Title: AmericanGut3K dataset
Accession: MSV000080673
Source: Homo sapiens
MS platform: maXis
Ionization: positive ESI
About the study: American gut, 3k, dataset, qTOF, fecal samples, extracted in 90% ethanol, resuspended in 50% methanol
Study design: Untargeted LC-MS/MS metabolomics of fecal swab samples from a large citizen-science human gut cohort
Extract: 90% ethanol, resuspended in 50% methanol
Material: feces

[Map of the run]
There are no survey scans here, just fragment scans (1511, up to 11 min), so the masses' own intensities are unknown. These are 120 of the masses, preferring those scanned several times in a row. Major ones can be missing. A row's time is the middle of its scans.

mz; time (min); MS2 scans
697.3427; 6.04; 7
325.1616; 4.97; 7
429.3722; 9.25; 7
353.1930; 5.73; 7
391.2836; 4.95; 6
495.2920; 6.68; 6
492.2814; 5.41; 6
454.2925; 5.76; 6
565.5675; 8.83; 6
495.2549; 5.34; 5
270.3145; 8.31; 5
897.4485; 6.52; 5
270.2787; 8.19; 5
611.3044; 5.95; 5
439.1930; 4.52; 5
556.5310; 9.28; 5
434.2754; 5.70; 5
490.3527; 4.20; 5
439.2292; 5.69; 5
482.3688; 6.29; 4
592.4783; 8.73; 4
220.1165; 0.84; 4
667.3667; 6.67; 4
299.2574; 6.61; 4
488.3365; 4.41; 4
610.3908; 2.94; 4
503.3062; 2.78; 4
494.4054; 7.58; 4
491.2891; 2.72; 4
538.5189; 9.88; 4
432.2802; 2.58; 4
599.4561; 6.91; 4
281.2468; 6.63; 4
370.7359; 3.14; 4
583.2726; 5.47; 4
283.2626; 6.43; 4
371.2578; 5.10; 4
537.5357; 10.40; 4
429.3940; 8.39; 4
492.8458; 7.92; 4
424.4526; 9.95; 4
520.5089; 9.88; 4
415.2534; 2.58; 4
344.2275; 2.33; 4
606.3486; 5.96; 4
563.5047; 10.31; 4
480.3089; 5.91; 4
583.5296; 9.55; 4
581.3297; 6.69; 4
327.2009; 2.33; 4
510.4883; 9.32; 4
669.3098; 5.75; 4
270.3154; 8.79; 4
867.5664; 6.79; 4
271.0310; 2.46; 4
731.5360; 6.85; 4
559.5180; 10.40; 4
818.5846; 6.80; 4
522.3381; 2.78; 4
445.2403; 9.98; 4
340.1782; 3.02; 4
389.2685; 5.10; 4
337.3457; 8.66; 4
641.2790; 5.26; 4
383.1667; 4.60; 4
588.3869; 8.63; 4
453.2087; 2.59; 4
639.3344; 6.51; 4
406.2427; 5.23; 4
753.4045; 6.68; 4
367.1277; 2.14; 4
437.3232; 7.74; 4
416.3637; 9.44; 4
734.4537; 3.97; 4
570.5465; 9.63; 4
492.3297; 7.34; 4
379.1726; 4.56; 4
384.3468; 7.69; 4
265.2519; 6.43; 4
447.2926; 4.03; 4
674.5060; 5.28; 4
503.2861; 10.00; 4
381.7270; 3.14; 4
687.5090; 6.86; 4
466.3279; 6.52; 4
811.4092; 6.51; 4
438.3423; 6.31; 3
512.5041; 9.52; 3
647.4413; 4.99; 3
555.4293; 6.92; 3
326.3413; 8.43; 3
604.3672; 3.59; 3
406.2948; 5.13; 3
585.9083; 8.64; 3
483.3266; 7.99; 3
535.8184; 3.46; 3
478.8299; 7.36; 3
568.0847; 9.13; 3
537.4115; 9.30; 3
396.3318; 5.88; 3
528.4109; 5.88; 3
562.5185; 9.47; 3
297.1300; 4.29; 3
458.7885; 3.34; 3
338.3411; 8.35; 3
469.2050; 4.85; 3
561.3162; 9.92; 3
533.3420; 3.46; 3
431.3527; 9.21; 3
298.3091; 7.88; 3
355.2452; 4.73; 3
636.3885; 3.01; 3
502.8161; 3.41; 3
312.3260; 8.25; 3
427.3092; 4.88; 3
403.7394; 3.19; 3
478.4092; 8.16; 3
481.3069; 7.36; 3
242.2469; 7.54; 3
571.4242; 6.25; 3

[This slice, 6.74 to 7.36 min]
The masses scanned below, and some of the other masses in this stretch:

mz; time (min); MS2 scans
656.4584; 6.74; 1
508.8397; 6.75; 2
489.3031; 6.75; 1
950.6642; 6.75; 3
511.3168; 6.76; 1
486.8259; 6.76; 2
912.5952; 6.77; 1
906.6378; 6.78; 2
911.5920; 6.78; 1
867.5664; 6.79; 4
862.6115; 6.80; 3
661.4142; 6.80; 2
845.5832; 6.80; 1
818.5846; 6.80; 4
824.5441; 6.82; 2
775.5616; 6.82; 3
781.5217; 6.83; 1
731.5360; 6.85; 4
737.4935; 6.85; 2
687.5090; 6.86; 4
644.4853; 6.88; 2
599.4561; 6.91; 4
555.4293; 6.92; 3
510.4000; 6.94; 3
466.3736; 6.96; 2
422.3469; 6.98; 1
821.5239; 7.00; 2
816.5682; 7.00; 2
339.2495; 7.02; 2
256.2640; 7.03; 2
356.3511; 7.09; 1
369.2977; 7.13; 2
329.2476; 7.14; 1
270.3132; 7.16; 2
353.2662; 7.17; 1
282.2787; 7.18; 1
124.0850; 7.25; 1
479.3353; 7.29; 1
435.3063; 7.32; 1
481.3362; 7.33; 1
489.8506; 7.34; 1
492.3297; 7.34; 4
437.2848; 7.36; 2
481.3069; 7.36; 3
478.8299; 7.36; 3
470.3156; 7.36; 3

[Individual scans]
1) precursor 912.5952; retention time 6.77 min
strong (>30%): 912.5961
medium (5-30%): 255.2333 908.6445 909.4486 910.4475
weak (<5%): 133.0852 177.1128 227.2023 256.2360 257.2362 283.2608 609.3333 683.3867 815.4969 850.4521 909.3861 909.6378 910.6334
Tentative composition C49H87NO12P+. A better scan would help confirm this.

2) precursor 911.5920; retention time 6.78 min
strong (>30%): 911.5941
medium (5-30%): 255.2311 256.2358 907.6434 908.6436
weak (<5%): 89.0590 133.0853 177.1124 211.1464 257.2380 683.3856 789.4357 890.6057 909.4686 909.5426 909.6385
[M+Na]+ of C44H88O17; probably CCCCCCCCCCCCCC(=O)OCCOCCOCCOCCOCCOCCOCCOCCOCCOCCOCCOCCOCCOCCOCCO or a near isomer.

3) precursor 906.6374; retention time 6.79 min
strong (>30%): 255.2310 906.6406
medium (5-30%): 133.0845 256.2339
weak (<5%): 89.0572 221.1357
Comes out with scan 2, and together they fit one molecule, C44H88O17, as [M+Na]+ there and [M+NH4]+ here. Without that clue: [2M+NH4]+ of C31H40O2; best candidate, uncertain: Menaquinone-4, CC(C)=CCCC(C)=CCCC(C)=CCCC(C)=CCC1=C(C)C(=O)c2ccccc2C1=O. This ion alone may not settle the call. Estimated probability 0.52.
Peaks: m/z 255.2310 C16H31O2+; m/z 906.6406 precursor

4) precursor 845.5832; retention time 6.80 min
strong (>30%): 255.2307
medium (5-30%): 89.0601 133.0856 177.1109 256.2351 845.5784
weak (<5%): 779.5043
Tentative composition C42H85O16+. This ion alone may not settle the call. Estimated probability 0.86.
Peaks: m/z 89.0601 C4H9O2+; m/z 133.0856 C6H13O3+; m/z 177.1109 C8H17O4+; m/z 255.2307 C16H31O2+; m/z 845.5784 precursor

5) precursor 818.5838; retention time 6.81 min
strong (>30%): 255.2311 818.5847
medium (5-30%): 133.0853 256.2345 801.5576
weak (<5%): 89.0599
[M+NH4]+ of C40H80O15; probably CCCCCCCCCCCCCC(=O)OCCOCCOCCOCCOCCOCCOCCOCCOCCOCCOCCOCCOCCO or a near isomer. Estimated probability 0.78. Class: Fatty Acyls.
Peaks: m/z 89.0599 C4H9O2+; m/z 133.0853 C6H13O3+; m/z 255.2311 C16H31O2+; m/z 801.5576 C40H81O15+ (NH3 lost); m/z 818.5847 precursor

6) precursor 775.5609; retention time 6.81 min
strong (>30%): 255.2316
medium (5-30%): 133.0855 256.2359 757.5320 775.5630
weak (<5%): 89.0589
Tentative composition C39H81O14+. The selected precursor is its M+2 isotope peak. Estimated probability 0.63.

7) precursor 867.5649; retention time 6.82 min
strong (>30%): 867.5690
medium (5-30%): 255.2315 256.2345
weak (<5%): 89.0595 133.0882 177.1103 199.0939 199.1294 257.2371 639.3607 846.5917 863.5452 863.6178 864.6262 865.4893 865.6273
Tentative composition C42H84NaO16+. This ion alone may not settle the call.

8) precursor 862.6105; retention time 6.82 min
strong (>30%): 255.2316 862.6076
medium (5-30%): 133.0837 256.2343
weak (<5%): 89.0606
[M+NH4]+ of C42H84O16; probably CCCCCCCCCCCCCC(=O)OCCOCCOCCOCCOCCOCCOCCOCCOCCOCCOCCOCCOCCOCCO or a near isomer. Estimated probability 0.78. Class: Fatty Acyls.
Peaks: m/z 89.0606 C4H9O2+; m/z 255.2316 C16H31O2+; m/z 862.6076 precursor

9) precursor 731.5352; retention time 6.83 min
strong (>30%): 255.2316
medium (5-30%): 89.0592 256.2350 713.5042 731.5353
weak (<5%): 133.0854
Tentative composition C37H77O13+. The selected precursor is its M+2 isotope peak. Estimated probability 0.75.

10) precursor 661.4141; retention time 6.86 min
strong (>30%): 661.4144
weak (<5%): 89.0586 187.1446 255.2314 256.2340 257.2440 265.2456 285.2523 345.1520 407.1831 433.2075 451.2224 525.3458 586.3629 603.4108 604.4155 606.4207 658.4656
The ion is C32H62NaO12+. A better scan would help confirm this.

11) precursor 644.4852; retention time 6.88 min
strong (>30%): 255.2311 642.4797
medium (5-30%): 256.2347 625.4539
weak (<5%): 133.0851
Tentative composition C34H71KNO7+. This ion alone may not settle the call. Estimated probability 0.75.
Peaks: m/z 255.2311 C16H31O2+

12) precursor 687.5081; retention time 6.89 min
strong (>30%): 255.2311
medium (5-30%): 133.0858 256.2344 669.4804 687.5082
Tentative composition C35H73O12+. The selected precursor is its M+2 isotope peak. Estimated probability 0.73.

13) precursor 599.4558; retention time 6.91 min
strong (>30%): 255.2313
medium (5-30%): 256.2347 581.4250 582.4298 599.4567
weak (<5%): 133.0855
Tentative composition C31H65O10+. The selected precursor is its M+2 isotope peak. Estimated probability 0.59.

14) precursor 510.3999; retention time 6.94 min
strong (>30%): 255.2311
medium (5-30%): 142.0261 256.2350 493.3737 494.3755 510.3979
Tentatively CCCCCCCCCCCCCC(=O)OCCOCCOCCOCCOCCOCCO or a related isomer (C26H52O8, [M+NH4]+). Estimated probability 0.60. Class: Fatty Acyls.
Peaks: m/z 255.2311 C16H31O2+; m/z 493.3737 C26H53O8+ (NH3 lost); m/z 510.3979 precursor

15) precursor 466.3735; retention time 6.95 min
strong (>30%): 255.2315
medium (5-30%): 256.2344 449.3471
Tentatively CCCCCCCCCCCCCC(=O)OCCOCCOCCOCCOCCO or a related isomer (C24H48O7, [M+NH4]+). Estimated probability 0.67.
Peaks: m/z 255.2315 C16H31O2+; m/z 449.3471 C24H49O7+ (NH3 lost)

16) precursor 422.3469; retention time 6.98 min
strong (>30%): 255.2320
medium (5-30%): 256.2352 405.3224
The ion is C22H48NO6+. Much of the strong signal is not assigned to this ion.

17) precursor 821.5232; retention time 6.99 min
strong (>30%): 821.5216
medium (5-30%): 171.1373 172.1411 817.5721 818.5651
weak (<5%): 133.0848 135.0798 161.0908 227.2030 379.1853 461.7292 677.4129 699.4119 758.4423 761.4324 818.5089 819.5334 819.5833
Tentative composition C40H78NaO15+. A better scan would help confirm this.

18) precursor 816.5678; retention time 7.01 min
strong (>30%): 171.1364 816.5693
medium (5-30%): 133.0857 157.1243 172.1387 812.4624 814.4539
The ion is C40H82NO15+. A better scan would help confirm this.

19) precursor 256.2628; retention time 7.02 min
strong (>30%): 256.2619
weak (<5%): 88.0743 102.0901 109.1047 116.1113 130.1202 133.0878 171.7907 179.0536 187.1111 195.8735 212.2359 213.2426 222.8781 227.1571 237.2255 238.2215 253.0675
Likely formula C16H33NO ([M+H]+, ion C16H34NO+).

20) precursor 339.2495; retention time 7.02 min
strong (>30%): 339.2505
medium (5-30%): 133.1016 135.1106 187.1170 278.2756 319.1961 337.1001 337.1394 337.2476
Tentative composition C18H36NaO4+. A better scan would help confirm this.

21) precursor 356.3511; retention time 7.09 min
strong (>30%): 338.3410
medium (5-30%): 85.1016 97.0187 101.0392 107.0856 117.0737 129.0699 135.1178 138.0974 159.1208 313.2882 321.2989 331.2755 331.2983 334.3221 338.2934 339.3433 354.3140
Likely formula C22H45NO2 ([M+H]+, ion C22H46NO2+). Estimated probability 0.89.
Peaks: m/z 85.1016 C6H13+; m/z 107.0856 C8H11+; m/z 338.3410 C22H44NO+ (H2O lost)

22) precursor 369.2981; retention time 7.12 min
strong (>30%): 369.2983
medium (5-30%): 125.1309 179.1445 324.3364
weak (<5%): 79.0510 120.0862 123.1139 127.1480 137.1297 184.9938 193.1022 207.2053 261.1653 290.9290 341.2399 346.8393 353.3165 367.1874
Tentative composition C22H41O4+. A better scan would help confirm this.

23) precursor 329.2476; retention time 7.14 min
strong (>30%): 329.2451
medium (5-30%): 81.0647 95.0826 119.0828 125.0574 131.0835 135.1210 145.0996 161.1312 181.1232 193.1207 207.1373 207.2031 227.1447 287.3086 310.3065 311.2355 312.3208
The ion is C22H33O2+. A better scan would help confirm this.

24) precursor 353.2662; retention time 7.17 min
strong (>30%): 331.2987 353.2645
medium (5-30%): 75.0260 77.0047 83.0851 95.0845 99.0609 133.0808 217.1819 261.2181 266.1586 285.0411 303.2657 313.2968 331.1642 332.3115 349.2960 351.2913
The ion is C19H38NaO4+. This ion alone may not settle the call.

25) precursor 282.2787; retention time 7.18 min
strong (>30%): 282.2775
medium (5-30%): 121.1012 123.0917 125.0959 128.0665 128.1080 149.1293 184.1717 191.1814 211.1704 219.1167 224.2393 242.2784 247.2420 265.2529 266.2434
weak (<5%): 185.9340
Tentative composition C18H36NO+.

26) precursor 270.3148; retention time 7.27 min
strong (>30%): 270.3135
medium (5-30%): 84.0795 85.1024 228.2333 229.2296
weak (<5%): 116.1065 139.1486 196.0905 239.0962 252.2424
Tentative composition C18H40N+.

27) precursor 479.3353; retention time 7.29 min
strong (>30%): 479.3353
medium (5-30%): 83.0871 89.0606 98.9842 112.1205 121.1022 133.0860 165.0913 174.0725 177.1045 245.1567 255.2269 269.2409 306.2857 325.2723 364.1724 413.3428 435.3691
Tentative composition C28H47O6+. A better scan would help confirm this.

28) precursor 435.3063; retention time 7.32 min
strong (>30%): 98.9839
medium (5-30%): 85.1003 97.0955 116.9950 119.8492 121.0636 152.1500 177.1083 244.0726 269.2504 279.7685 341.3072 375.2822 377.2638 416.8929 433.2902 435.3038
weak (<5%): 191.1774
Small ions: 85.1003 C6H13+. Candidate ion formulas, none certain: C24H44NaO5+, score 0.16. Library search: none.

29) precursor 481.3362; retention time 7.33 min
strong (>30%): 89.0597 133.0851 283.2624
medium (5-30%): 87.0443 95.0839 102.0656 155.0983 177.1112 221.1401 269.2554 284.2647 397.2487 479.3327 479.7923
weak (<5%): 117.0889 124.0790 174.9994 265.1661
Small ions: 102.0656 C3H8N3O+, 89.0597 C4H9O2+, 87.0443 C4H7O2+. Possible markers: 89.0597 (polyethylene glycol unit). No confident formula. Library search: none.

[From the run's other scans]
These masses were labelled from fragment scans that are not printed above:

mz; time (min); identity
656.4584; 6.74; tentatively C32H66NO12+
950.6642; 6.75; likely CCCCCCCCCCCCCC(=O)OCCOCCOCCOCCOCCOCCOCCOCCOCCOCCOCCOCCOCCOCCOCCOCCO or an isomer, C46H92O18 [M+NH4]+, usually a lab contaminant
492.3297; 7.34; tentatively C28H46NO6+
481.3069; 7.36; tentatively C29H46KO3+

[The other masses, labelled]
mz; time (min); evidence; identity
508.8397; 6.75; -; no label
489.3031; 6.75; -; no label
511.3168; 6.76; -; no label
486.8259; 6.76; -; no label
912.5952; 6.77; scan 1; tentatively C49H87NO12P+
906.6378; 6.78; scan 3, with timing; tentatively Menaquinone-4, C31H40O2 [2M+NH4]+, though it may just be [M+NH4]+ of the molecule that gives 911.5920 (C44H88O17), usually a lab contaminant
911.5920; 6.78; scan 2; likely CCCCCCCCCCCCCC(=O)OCCOCCOCCOCCOCCOCCOCCOCCOCCOCCOCCOCCOCCOCCOCCO or an isomer, C44H88O17 [M+Na]+, usually a lab contaminant
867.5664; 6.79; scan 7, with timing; probably [M+Na]+ of the molecule that gives 862.6115 (C42H84O16), usually a lab contaminant
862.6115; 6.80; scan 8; likely CCCCCCCCCCCCCC(=O)OCCOCCOCCOCCOCCOCCOCCOCCOCCOCCOCCOCCOCCOCCO or an isomer, C42H84O16 [M+NH4]+, usually a lab contaminant
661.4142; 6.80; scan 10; probably C32H62NaO12+
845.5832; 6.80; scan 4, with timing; probably [M+H]+ of the molecule that gives 862.6115 (C42H84O16), usually a lab contaminant
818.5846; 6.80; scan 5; likely CCCCCCCCCCCCCC(=O)OCCOCCOCCOCCOCCOCCOCCOCCOCCOCCOCCOCCOCCO or an isomer, C40H80O15 [M+NH4]+, usually a lab contaminant
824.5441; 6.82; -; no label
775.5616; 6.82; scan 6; perhaps an isotope peak of C39H81O14+
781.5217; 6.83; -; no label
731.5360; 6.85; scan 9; perhaps an isotope peak of C37H77O13+
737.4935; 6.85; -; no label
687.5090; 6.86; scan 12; perhaps an isotope peak of C35H73O12+
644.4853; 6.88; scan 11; tentatively C34H71KNO7+
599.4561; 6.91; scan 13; perhaps an isotope peak of C31H65O10+
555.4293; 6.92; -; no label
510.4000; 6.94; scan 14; tentatively CCCCCCCCCCCCCC(=O)OCCOCCOCCOCCOCCOCCO or an isomer, C26H52O8 [M+NH4]+, usually a lab contaminant
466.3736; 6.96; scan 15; tentatively CCCCCCCCCCCCCC(=O)OCCOCCOCCOCCOCCO or an isomer, C24H48O7 [M+NH4]+, usually a lab contaminant
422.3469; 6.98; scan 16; probably C22H48NO6+ (the spectrum may be mixed)
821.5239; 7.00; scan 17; tentatively C40H78NaO15+
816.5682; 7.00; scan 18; probably C40H82NO15+
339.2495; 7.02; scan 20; tentatively C18H36NaO4+
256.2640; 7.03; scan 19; probably C16H33NO [M+H]+
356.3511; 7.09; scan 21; probably C22H45NO2 [M+H]+
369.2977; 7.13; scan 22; tentatively C22H41O4+
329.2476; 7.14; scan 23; probably C22H33O2+
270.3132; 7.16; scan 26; tentatively C18H40N+
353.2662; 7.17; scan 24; probably C19H38NaO4+
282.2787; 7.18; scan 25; tentatively C18H36NO+
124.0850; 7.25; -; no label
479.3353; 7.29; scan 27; tentatively C28H47O6+
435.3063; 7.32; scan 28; no label
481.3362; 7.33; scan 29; no label
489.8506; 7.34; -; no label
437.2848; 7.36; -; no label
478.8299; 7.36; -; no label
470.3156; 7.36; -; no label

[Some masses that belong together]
- At 6.80 min, 3 masses probably come from one molecule, likely CCCCCCCCCCCCCC(=O)OCCOCCOCCOCCOCCOCCOCCOCCOCCOCCOCCOCCOCCOCCO or an isomer (C42H84O16), usually a lab contaminant: 862.6115 [M+NH4]+, 845.5832 [M+H]+ and 867.5664 [M+Na]+.